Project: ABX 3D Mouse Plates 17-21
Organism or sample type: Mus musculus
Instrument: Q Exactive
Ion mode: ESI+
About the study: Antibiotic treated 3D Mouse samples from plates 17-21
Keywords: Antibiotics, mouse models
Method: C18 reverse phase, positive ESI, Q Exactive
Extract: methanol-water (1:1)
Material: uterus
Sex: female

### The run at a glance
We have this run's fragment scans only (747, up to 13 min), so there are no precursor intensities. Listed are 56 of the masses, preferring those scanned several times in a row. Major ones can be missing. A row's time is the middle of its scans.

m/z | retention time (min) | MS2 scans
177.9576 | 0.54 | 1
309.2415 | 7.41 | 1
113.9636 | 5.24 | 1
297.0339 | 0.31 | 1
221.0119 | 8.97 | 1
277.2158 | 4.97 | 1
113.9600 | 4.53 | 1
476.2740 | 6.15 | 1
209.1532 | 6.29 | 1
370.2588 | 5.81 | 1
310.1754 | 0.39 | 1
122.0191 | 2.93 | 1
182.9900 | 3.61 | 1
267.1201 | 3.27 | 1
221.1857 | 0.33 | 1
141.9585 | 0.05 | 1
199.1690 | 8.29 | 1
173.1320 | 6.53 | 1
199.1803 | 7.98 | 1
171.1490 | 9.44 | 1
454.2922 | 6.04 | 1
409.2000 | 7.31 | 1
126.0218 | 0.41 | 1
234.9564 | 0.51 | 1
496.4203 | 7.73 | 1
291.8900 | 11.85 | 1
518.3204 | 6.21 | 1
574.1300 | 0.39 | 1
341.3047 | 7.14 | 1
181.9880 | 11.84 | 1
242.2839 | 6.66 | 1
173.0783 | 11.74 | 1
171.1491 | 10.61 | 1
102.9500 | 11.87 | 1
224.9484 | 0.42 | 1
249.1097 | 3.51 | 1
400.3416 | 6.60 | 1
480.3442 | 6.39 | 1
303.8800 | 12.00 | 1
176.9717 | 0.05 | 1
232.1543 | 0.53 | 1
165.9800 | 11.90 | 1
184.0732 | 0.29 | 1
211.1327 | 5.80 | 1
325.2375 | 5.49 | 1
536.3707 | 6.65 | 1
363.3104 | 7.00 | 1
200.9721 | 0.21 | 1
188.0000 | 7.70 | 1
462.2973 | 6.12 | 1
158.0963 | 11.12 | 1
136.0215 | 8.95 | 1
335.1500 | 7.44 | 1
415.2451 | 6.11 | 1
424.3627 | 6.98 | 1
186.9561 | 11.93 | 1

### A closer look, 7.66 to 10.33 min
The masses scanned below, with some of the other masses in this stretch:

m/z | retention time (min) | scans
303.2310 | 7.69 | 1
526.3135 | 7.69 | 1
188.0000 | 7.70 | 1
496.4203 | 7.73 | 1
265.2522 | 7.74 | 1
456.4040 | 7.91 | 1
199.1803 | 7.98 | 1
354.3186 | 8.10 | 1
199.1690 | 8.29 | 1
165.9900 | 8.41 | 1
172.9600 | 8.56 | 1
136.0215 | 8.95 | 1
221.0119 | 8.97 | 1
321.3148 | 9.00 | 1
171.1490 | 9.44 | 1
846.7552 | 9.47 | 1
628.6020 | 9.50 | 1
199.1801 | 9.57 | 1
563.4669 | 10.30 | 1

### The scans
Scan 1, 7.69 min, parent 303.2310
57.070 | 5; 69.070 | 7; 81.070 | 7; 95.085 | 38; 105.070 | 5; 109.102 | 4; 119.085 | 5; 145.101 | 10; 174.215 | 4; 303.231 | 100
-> The ion is C20H31O2+. (p = 0.95).
Peak formulas, by exact mass: 57.070 = C4H9+; 69.070 = C5H9+; 81.070 = C6H9+; 95.085 = C7H11+; 105.070 = C8H9+; 109.102 = C8H13+; 119.085 = C9H11+; 145.101 = C11H13+; 303.231 = C20H31O2+ (precursor)

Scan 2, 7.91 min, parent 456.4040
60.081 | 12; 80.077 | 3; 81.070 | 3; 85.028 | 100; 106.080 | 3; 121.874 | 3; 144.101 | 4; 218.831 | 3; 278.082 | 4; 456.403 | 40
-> The ion is C27H54NO4+. (p = 1.00). Likely class: Fatty Acyls.
Peak formulas, by exact mass: 60.081 = C3H10N+; 85.028 = C4H5O2+; 456.403 = C27H54NO4+ (precursor)

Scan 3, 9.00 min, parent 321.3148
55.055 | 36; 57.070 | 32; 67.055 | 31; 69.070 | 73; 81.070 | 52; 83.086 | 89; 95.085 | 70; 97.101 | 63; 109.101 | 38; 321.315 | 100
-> The ion is C22H41O+. (p = 1.00). Likely class: Fatty Acyls.
Peak formulas, by exact mass: 55.055 = C4H7+; 57.070 = C4H9+; 67.055 = C5H7+; 69.070 = C5H9+; 81.070 = C6H9+; 83.086 = C6H11+; 95.085 = C7H11+; 97.101 = C7H13+; 109.101 = C8H13+; 321.315 = C22H41O+ (precursor)

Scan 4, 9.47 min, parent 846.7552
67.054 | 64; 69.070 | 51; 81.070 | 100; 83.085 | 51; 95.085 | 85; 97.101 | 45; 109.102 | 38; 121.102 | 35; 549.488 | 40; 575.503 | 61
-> Level 3: TG 50:3 | C53H96O6 | [M+NH4]+.
Peak formulas, by exact mass: 67.054 = C5H7+; 69.070 = C5H9+; 81.070 = C6H9+; 83.085 = C6H11+; 95.085 = C7H11+; 97.101 = C7H13+; 109.102 = C8H13+; 121.102 = C9H13+; 549.488 = C35H65O4+; 575.503 = C37H67O4+

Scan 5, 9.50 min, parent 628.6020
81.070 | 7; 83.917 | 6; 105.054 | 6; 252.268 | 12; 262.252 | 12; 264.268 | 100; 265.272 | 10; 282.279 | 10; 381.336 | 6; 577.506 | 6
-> The fragments point to ceramide: Cer 18:1;O2/24:2, C42H79NO3, [M+H-H2O]+.
Peak formulas, by exact mass: 81.070 = C6H9+; 252.268 = C17H34N+; 262.252 = C18H32N+; 264.268 = C18H34N+; 282.279 = C18H36NO+

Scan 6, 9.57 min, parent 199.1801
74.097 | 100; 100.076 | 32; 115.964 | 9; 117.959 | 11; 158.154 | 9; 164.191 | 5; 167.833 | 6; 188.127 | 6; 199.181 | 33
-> C11H23N2O+; most likely C11H22N2O as [M+H]+. No structure assigned. (p = 0.95). Likely class: Organic carbonic acids and derivatives.
Candidates for C11H22N2O [M+H]+, with the chance of each: 3-cyclohexyl-1,1-diethylurea, CCN(CC)C(=O)NC1CCCCC1 (19%); none of these (81%)
Peak formulas, by exact mass: 74.097 = C4H12N+; 100.076 = C5H10NO+ loss of C6H13N; 158.154 = C9H20NO+ loss of C2H3N; 199.181 = C11H23N2O+ (precursor)

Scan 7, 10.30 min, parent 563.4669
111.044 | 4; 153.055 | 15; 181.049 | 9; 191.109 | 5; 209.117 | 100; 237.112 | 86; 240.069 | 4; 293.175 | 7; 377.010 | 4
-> C35H63O5+; most likely C35H62O5 as [M+H]+. No structure assigned. (p = 0.97).
Peak formulas, by exact mass: 111.044 = C6H7O2+; 153.055 = C8H9O3+; 181.049 = C9H9O4+; 209.117 = C12H17O3+; 237.112 = C13H17O4+; 293.175 = C17H25O4+

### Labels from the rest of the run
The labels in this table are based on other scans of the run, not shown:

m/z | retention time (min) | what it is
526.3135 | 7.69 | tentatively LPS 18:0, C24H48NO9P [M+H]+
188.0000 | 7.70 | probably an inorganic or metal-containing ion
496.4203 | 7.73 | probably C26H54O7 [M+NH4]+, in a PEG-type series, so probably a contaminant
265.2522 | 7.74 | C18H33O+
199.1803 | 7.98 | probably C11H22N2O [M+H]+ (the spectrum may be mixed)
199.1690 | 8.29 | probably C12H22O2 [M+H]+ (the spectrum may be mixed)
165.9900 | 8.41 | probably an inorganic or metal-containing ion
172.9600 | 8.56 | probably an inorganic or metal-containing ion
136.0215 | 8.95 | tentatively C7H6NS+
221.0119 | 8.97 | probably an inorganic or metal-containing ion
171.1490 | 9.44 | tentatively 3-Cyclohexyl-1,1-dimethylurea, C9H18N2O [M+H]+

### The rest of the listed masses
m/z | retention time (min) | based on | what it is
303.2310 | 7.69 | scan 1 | C20H31O2+
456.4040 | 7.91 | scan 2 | C27H54NO4+
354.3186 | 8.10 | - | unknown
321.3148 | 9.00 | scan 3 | C22H41O+
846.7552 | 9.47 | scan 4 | TG 50:3, C53H96O6 [M+NH4]+
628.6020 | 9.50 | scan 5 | Cer 18:1;O2/24:2, C42H79NO3 [M+H-H2O]+
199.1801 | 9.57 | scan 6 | probably C11H22N2O [M+H]+
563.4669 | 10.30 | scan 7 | probably C35H62O5 [M+H]+